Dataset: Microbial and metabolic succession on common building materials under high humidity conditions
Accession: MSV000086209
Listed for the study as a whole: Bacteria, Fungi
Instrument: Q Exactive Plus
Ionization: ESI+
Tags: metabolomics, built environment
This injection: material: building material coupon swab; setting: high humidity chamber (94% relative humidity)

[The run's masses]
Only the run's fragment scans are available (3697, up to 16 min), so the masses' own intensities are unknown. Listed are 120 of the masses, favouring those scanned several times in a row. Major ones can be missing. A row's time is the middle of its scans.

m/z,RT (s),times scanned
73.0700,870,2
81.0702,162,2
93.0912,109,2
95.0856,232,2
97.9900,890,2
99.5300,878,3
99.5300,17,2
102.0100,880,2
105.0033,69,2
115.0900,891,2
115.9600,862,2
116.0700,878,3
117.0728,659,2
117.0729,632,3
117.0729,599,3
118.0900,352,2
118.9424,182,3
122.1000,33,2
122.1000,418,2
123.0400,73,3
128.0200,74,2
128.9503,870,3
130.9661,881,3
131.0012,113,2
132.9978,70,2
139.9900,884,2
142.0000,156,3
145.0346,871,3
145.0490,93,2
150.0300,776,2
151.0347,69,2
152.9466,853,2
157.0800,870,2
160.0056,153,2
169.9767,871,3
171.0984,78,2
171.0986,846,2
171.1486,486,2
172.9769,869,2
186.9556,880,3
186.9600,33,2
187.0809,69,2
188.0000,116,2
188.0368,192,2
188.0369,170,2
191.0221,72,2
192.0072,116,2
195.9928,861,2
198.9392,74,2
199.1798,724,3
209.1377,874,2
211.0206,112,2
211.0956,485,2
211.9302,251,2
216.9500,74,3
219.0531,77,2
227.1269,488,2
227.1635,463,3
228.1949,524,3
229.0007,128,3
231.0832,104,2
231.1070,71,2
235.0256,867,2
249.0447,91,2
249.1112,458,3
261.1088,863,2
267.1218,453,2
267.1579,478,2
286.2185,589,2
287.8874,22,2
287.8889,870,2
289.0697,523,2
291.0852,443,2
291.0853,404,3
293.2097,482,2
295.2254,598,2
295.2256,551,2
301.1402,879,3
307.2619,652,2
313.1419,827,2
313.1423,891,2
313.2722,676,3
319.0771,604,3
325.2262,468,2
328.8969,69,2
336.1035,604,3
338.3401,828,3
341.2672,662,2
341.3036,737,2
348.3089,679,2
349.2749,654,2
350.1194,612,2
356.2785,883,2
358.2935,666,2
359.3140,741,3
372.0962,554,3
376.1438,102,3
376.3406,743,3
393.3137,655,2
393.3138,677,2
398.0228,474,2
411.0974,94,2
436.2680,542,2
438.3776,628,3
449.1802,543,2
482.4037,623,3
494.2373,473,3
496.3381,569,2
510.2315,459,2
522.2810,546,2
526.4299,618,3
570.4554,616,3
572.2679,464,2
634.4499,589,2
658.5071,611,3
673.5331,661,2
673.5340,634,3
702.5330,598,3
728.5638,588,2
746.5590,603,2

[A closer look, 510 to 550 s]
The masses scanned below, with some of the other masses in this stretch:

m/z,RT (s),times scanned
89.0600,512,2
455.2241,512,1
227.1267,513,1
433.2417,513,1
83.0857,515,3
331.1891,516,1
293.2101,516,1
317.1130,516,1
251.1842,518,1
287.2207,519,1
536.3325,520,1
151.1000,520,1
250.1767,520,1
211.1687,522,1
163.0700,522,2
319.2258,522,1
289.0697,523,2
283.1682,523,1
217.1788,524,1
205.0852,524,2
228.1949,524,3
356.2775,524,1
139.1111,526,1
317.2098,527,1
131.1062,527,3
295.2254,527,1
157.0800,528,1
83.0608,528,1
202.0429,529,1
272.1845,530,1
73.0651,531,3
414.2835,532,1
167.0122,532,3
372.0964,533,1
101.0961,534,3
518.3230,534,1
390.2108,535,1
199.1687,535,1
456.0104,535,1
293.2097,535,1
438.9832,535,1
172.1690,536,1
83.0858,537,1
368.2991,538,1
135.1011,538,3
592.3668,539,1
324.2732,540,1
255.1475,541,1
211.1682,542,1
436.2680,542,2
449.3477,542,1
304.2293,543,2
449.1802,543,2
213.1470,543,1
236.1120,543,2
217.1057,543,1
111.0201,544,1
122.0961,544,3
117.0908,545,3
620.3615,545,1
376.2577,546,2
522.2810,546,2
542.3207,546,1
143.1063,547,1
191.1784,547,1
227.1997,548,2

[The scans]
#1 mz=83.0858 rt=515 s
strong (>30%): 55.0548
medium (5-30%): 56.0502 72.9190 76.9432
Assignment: Likely formula C6H12O ([M+H-H2O]+, ion C6H11+). This scan alone may not settle the call.
Peak assignments: 55.0548: C4H7+ loss of C2H4
Possible structures for C6H12O [M+H-H2O]+ (probability): 2-HEXEN-1-OL, CCCC=CCO (0.19); Cyclohexanol, OC1CCCCC1 (0.06); 1-hexen-3-ol, C=CC(O)CCC (0.05); not listed (0.70)

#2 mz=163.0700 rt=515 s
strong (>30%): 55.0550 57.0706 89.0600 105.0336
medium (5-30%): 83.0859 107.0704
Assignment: By mass alone: 107.0704 C4H11O3+, 89.0600 C4H9O2+. No formula scored well. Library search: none.

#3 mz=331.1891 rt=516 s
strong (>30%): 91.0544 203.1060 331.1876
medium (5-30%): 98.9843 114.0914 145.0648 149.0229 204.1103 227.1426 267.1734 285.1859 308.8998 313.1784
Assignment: Likely 15-Hydroxy-7-oxodehydroabietic acid, CC(C)(O)c1ccc2c(c1)C(=O)CC1C(C)(C(=O)O)CCCC21C (C20H26O4, [M+H]+). Likely class: Prenol lipids.
Peak assignments: 331.1876: C20H27O4+ (precursor); 313.1784: C20H25O3+ loss of H2O; 285.1859: C19H25O2+ loss of CH2O2; 267.1734: C19H23O+ loss of CH2O2 + H2O; 227.1426: C16H19O+; 203.1060: C13H15O2+; 149.0229: C8H5O3+; 145.0648: C10H9O+; 91.0544: C7H7+
Possible structures for C20H26O4 [M+H]+ (probability): 15-Hydroxy-7-oxodehydroabietic acid, CC(C)(O)c1ccc2c(c1)C(=O)CC1C(C)(C(=O)O)CCCC21C (0.71); not listed (0.29)

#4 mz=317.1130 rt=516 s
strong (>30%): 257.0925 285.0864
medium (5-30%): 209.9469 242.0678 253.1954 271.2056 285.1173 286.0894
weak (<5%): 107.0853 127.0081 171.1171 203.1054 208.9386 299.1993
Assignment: Ion formula probably C16H17N2O5+.
Peak assignments: 285.0864: C15H13N2O4+ loss of CH4O; 257.0925: C14H13N2O3+ loss of C2H4O2; 242.0678: C13H10N2O3+•; 203.1054: C13H15O2+; 171.1171: C13H15+; 107.0853: C8H11+

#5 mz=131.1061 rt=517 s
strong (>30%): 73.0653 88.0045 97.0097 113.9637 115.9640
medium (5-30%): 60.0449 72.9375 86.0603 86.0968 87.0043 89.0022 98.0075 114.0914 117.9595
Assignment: Likely formula C7H14O2 ([M+H]+, ion C7H15O2+). Some main peaks are unassigned, so the spectrum may be mixed.

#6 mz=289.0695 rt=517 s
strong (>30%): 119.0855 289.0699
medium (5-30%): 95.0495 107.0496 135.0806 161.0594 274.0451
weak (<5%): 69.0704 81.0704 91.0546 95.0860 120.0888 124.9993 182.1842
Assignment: Likely formula C15H12O6 ([M+H]+, ion C15H13O6+).

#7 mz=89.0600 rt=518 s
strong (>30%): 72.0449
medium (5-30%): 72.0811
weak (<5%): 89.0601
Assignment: Composition C4H9O2+; not identified further. This scan alone may not settle the call. Some main peaks are unassigned, so the spectrum may be mixed.

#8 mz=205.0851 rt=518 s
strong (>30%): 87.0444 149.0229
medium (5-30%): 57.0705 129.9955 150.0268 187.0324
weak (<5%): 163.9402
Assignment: [M+H-H2O]+ of C12H14O4; best candidate, uncertain: Monobutyl phthalate, CCCCOC(=O)c1ccccc1C(=O)O.
Peak assignments: 149.0229: C8H5O3+ loss of C4H8; 87.0444: C4H7O2+; 57.0705: C4H9+
Possible structures for C12H14O4 [M+H-H2O]+ (probability): Monobutyl phthalate, CCCCOC(=O)c1ccccc1C(=O)O (0.65); not listed (0.35)

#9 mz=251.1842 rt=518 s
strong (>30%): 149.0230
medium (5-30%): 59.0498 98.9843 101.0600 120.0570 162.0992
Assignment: Ion formula probably C12H27O5+. The call may need more than this one scan. Some main peaks are unassigned, so the spectrum may be mixed.

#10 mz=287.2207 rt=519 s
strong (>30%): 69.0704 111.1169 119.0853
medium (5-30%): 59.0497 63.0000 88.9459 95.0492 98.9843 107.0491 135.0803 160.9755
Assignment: Likely 2,2,4-Trimethyl-1,3-pentadienol diisobutyrate, CC(C)C(=O)OCC(C)(C)C(OC(=O)C(C)C)C(C)C (C16H30O4, [M+H]+).
Peak assignments: 135.0803: C9H11O+; 119.0853: C9H11+; 111.1169: C8H15+; 107.0491: C7H7O+; 95.0492: C6H7O+; 69.0704: C5H9+; 59.0497: C3H7O+
Possible structures for C16H30O4 [M+H]+ (probability): 2,2,4-Trimethyl-1,3-pentadienol diisobutyrate, CC(C)C(=O)OCC(C)(C)C(OC(=O)C(C)C)C(C)C (0.80); not listed (0.20)

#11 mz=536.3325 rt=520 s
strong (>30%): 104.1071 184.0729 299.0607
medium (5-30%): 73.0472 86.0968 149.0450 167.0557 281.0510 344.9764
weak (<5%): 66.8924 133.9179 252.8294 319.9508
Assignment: By mass alone: 104.1071 C5H14NO+, 86.0968 C5H12N+. No formula scored well. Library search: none.

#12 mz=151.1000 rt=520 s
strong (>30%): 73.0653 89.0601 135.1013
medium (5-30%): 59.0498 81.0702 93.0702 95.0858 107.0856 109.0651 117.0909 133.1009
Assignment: By mass alone: 109.0651 C7H9O+, 107.0856 C8H11+, 95.0858 C7H11+, 93.0702 C7H9+, 81.0702 C6H9+. No formula scored well. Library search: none.

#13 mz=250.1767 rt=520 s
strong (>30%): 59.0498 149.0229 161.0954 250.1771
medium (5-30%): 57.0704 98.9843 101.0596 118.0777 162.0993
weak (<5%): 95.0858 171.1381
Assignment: Composition C13H25NNaO2+; not identified further. Another ion of the same compound would help confirm this. Some main peaks are unassigned, so the spectrum may be mixed.

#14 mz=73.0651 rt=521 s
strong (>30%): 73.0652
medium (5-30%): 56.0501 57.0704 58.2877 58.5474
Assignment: Composition C4H9O+; not identified further. This scan alone may not settle the call.

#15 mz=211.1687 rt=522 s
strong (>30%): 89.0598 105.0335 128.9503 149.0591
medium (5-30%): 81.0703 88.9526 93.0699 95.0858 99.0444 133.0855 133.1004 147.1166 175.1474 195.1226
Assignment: Likely formula C13H22O2 ([M+H]+, ion C13H23O2+). Some main peaks are unassigned, so the spectrum may be mixed.

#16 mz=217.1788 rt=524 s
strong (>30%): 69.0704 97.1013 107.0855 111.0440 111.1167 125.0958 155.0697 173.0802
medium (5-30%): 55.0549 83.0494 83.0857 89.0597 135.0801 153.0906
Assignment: Likely formula C12H24O3 ([M+H]+, ion C12H25O3+).

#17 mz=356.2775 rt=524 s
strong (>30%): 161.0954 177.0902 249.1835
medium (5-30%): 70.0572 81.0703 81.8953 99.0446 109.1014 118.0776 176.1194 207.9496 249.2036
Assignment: Ion formula probably C20H38NO4+.
Peak assignments: 177.0902: C11H13O2+; 176.1194: C12H16O+•; 161.0954: C11H13O+; 118.0776: C9H10+•; 109.1014: C8H13+; 99.0446: C5H7O2+; 81.0703: C6H9+

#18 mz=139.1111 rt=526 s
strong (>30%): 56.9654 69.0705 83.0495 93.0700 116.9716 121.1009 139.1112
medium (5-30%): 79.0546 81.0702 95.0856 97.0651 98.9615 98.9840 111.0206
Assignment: Composition C9H15O+; not identified further.
Peak assignments: 139.1112: C9H15O+ (precursor); 121.1009: C9H13+ loss of H2O; 97.0651: C6H9O+ loss of C3H6; 95.0856: C7H11+ loss of C2H4O; 93.0700: C7H9+ loss of C2H6O; 83.0495: C5H7O+ loss of C4H8; 81.0702: C6H9+ loss of C3H6O; 79.0546: C6H7+ loss of C3H8O; 69.0705: C5H9+ loss of C4H6O

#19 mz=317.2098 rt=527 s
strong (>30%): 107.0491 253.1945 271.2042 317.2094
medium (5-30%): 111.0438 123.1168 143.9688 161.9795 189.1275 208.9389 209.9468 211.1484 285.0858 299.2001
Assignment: Likely formula C20H28O3 ([M+H]+, ion C20H29O3+).
Peak assignments: 317.2094: C20H29O3+ (precursor); 299.2001: C20H27O2+ loss of H2O; 271.2042: C19H27O+ loss of CH2O2; 253.1945: C19H25+ loss of CH2O2 + H2O; 211.1484: C16H19+; 189.1275: C13H17O+; 123.1168: C9H15+; 111.0438: C6H7O2+; 107.0491: C7H7O+
Possible structures (probability): CC(C)(O)c1ccc2c(c1)CCC1C(C)(C(=O)O)CCCC21C as [M+H]+ (0.12); CC(C)c1ccc2c(c1)C(O)CC1C(C)(C(=O)O)CCCC21C as [M+H]+ (0.09); 12-Hydroxydehydroabietic Acid, CC(C)c1cc2c(cc1O)C1(C)CCCC(C)(C(=O)O)C1CC2 as [M+H]+ (0.05); CC(C)C1(O)C=C2C(=O)CC3C(C)(C(=O)O)CCCC3(C)C2CC1 as [M+H-H2O]+ (0.05); CC(C)C1=CCC2C(=CCC3C(C)(C(=O)O)CCCC23C)C1=O as [M+H]+ (0.05); not listed (0.64)

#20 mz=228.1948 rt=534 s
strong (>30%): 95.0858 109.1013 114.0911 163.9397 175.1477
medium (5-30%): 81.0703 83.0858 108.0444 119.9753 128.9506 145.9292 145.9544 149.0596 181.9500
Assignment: Composition C13H26NO2+; not identified further.
Peak assignments: 175.1477: C13H19+ loss of 2 H2O + NH3; 109.1013: C8H13+; 95.0858: C7H11+; 83.0858: C6H11+; 81.0703: C6H9+

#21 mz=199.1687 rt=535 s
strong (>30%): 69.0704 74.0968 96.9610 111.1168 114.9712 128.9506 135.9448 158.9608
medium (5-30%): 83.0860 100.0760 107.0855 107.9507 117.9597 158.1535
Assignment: Composition C12H23O2+; not identified further. This scan alone may not settle the call. Some main peaks are unassigned, so the spectrum may be mixed.

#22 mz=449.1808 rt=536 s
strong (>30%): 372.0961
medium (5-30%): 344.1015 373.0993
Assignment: Ion formula probably C27H26N2NaO3+. Another ion of the same compound would help confirm this.

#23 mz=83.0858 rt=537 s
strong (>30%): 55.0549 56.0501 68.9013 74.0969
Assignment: Composition C6H11+; not identified further. May be an in-source fragment.

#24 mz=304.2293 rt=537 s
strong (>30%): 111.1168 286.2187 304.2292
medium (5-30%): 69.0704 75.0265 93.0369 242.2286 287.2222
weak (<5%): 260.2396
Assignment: Neutral losses: H2O to 286.2187. Candidate ion formulas, none certain: C16H34NO2S+ 0.58. Top candidate: [M+H]+ of C16H33NO2S. Assuming C16H34NO2S+: assigned product ions: 286.2187 C16H32NOS+, 260.2396 C15H34NS+, 111.1168 C8H15+, 93.0369 C3H9OS+, 75.0265 C3H7S+, 69.0704 C5H9+. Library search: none.

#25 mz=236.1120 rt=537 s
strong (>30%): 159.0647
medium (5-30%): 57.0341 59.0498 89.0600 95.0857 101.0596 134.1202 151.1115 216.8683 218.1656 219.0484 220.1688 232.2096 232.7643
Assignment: Likely formula C9H14O6 ([M+NH4]+, ion C9H18NO6+). This scan alone may not settle the call.
Peak assignments: 159.0647: C7H11O4+ loss of C2H7NO2; 101.0596: C5H9O2+; 95.0857: C7H11+; 89.0600: C4H9O2+; 59.0498: C3H7O+; 57.0341: C3H5O+
Possible structures for C9H14O6 [M+NH4]+ (probability): 1,1-diacetyloxypropan-2-yl acetate, CC(=O)OC(C)C(OC(C)=O)OC(C)=O (0.21); triacetin, CC(=O)OCC(COC(C)=O)OC(C)=O (0.20); not listed (0.59)

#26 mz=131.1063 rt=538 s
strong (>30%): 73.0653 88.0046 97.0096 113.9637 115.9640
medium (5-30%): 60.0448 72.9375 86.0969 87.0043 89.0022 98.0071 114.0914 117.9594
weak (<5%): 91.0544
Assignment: Likely formula C7H14O2 ([M+H]+, ion C7H15O2+). Some main peaks are unassigned, so the spectrum may be mixed.

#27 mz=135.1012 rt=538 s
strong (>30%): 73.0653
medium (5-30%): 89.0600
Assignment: Likely 2-(2-Ethoxyethoxy)ethanol, CCOCCOCCO (C6H14O3, [M+H]+). Likely class: Organooxygen compounds.
Peak assignments: 89.0600: C4H9O2+ loss of C2H6O; 73.0653: C4H9O+ loss of C2H6O2
Possible structures for C6H14O3 [M+H]+ (probability): 2-(2-Ethoxyethoxy)ethanol, CCOCCOCCO (0.80); not listed (0.20)

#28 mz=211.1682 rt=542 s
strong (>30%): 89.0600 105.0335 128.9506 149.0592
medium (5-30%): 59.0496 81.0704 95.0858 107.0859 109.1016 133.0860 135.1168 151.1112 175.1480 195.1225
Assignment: Likely formula C13H22O2 ([M+H]+, ion C13H23O2+). Some main peaks are unassigned, so the spectrum may be mixed.

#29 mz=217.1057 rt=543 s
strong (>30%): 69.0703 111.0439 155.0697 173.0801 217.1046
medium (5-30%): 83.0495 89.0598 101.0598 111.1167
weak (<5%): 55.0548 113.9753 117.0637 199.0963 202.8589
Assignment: Candidate ion formulas, none certain: C10H17O5+ 0.74; C9H14N4NaO+ 0.26. Top candidate: [M+H]+ of C10H16O5. Assuming C10H17O5+: peaks explained: 199.0963 C10H15O4+, 173.0801 C8H13O4+, 155.0697 C8H11O3+, 111.1167 C8H15+, 111.0439 C6H7O2+, 101.0598 C5H9O2+, 89.0598 C4H9O2+, 83.0495 C5H7O+, 69.0703 C5H9+, 55.0548 C4H7+. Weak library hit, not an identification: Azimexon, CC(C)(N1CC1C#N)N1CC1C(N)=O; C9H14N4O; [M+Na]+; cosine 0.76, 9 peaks.

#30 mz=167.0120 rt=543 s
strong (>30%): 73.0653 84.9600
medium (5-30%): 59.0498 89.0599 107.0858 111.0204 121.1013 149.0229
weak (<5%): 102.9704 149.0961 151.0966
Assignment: By mass alone: 59.0498 C3H7O+. No formula scored well. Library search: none.

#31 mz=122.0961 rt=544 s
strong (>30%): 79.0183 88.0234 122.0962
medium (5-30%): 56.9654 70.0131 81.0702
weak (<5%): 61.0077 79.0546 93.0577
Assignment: Composition C8H12N+; not identified further. This scan alone may not settle the call. Some main peaks are unassigned, so the spectrum may be mixed.

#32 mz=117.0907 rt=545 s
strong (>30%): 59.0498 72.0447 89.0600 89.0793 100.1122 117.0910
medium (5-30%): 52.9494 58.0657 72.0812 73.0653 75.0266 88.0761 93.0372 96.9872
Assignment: Ion formula probably C6H13O2+. May be an in-source fragment.

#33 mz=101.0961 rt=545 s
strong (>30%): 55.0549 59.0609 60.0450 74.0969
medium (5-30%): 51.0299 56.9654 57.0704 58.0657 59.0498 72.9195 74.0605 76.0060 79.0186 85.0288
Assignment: Ion formula probably C6H13O+. Some main peaks are unassigned, so the spectrum may be mixed.

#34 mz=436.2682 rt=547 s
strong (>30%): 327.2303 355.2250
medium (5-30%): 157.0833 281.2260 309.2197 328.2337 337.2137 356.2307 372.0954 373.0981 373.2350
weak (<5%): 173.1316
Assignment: Likely formula C24H34O6 ([M+NH4]+, ion C24H38NO6+).
Peak assignments: 373.2350: C23H33O4+ loss of CH5NO2; 355.2250: C23H31O3+; 337.2137: C23H29O2+; 327.2303: C22H31O2+; 309.2197: C22H29O+; 281.2260: C21H29+; 173.1316: C13H17+
Possible structures for C24H34O6 [M+NH4]+ (probability): CC(C)C1=CC23CCC4C(C)(C(=O)O)CCCC4(C)C2CC1C(C(=O)O)C3C(=O)O (0.41); CC(C)C1=CC23CCC4C(C)(C(=O)O)CCCC4(C)C2CC1C(OC=O)C3C(=O)O (0.11); CC(C)C12C=C3C(CC4C(C)(C(=O)O)CCCC4(C)C3CC1)C(C(=O)O)C2C(=O)O (0.07); CC(C)C1=CC23CCC4C(C)(C(=O)O)CCCC4(C)C2CC1C(OC=O)C3OC=O (0.04); O=C(O)C1(CCCCCc2cc(O)c(O)cc2CCCCCC2(C(=O)O)CC2)CC1 (0.03); not listed (0.34)

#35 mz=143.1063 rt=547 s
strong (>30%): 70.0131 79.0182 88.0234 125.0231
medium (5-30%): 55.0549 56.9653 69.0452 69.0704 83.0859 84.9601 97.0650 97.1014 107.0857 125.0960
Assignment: Likely formula C8H14O2 ([M+H]+, ion C8H15O2+). Some main peaks are unassigned, so the spectrum may be mixed.

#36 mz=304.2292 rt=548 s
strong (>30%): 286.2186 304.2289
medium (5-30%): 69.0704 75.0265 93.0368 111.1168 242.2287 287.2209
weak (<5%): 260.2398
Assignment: Neutral losses: H2O to 286.2186. Candidate ion formulas, none certain: C16H34NO2S+ 0.54. Top candidate: [M+H]+ of C16H33NO2S. Assuming C16H34NO2S+: peaks explained: 286.2186 C16H32NOS+, 260.2398 C15H34NS+, 111.1168 C8H15+, 93.0368 C3H9OS+, 75.0265 C3H7S+, 69.0704 C5H9+. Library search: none.

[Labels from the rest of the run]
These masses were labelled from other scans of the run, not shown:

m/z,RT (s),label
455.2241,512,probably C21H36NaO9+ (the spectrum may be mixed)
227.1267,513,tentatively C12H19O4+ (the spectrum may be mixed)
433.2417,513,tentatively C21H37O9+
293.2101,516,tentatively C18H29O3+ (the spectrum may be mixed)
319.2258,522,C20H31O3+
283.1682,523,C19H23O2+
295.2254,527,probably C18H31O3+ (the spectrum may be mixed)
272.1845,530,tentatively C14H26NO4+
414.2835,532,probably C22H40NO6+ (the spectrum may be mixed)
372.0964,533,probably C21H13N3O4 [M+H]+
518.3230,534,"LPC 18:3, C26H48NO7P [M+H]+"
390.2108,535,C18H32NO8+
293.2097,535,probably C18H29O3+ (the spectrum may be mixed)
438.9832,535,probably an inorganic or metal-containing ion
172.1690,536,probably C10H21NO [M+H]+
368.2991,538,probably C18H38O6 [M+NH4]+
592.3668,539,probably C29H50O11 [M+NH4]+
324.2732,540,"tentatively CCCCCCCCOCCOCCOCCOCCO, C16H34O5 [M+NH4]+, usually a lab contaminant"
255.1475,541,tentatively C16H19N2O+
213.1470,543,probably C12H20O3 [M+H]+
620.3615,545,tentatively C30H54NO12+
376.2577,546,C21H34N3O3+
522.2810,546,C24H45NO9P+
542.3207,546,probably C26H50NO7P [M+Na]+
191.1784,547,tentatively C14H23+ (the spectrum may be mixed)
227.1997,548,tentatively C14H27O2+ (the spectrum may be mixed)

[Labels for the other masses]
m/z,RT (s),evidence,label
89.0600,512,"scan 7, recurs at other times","probably C4H9O2+ (the spectrum may be mixed) (perhaps background, or a peak's tail)"
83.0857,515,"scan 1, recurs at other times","probably C6H12O [M+H-H2O]+ (perhaps background, or a peak's tail)"
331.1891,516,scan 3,"likely 15-Hydroxy-7-oxodehydroabietic acid, C20H26O4 [M+H]+"
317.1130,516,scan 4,tentatively C16H17N2O5+
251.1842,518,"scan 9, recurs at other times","tentatively C12H27O5+ (the spectrum may be mixed) (perhaps background, or a peak's tail)"
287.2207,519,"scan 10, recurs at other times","likely 2,2,4-Trimethyl-1,3-pentadienol diisobutyrate, C16H30O4 [M+H]+, usually a lab contaminant (perhaps background, or a peak's tail)"
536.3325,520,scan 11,unknown
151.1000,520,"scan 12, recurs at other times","unknown (perhaps background, or a peak's tail)"
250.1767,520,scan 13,probably C13H25NNaO2+ (the spectrum may be mixed)
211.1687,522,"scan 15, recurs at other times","probably C13H22O2 [M+H]+ (the spectrum may be mixed) (perhaps background, or a peak's tail)"
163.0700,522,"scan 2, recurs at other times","unknown (perhaps background, or a peak's tail)"
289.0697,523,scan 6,probably C15H12O6 [M+H]+
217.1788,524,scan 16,probably C12H24O3 [M+H]+
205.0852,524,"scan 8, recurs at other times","tentatively Monobutyl phthalate, C12H14O4 [M+H-H2O]+, usually a lab contaminant (perhaps background, or a peak's tail)"
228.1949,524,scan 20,C13H26NO2+
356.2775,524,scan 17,tentatively C20H38NO4+
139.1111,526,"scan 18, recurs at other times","C9H15O+ (perhaps background, or a peak's tail)"
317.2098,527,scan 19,probably C20H28O3 [M+H]+
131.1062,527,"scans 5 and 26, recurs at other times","probably C7H14O2 [M+H]+ (the spectrum may be mixed) (perhaps background, or a peak's tail)"
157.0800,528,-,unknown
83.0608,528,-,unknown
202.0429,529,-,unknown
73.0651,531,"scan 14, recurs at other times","probably C4H9O+ (perhaps background, or a peak's tail)"
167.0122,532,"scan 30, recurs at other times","unknown (perhaps background, or a peak's tail)"
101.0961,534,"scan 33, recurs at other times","tentatively C6H13O+ (the spectrum may be mixed) (perhaps background, or a peak's tail)"
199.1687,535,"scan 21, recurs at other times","probably C12H23O2+ (the spectrum may be mixed) (perhaps background, or a peak's tail)"
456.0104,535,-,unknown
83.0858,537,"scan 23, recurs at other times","probably C6H11+ (perhaps background, or a peak's tail)"
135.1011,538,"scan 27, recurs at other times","likely 2-(2-Ethoxyethoxy)ethanol, C6H14O3 [M+H]+, usually a lab contaminant (perhaps background, or a peak's tail)"
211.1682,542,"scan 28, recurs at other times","probably C13H22O2 [M+H]+ (the spectrum may be mixed) (perhaps background, or a peak's tail)"
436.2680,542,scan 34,probably C24H34O6 [M+NH4]+
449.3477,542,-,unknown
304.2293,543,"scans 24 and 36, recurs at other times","unknown (perhaps background, or a peak's tail)"
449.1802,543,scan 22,tentatively C27H26N2NaO3+
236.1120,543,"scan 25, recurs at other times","probably C9H14O6 [M+NH4]+ (perhaps background, or a peak's tail)"
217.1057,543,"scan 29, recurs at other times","unknown (perhaps background, or a peak's tail)"
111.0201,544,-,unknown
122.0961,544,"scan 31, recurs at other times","probably C8H12N+ (the spectrum may be mixed) (perhaps background, or a peak's tail)"
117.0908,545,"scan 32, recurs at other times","tentatively C6H13O2+ (perhaps background, or a peak's tail)"
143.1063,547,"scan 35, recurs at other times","probably C8H14O2 [M+H]+ (the spectrum may be mixed) (perhaps background, or a peak's tail)"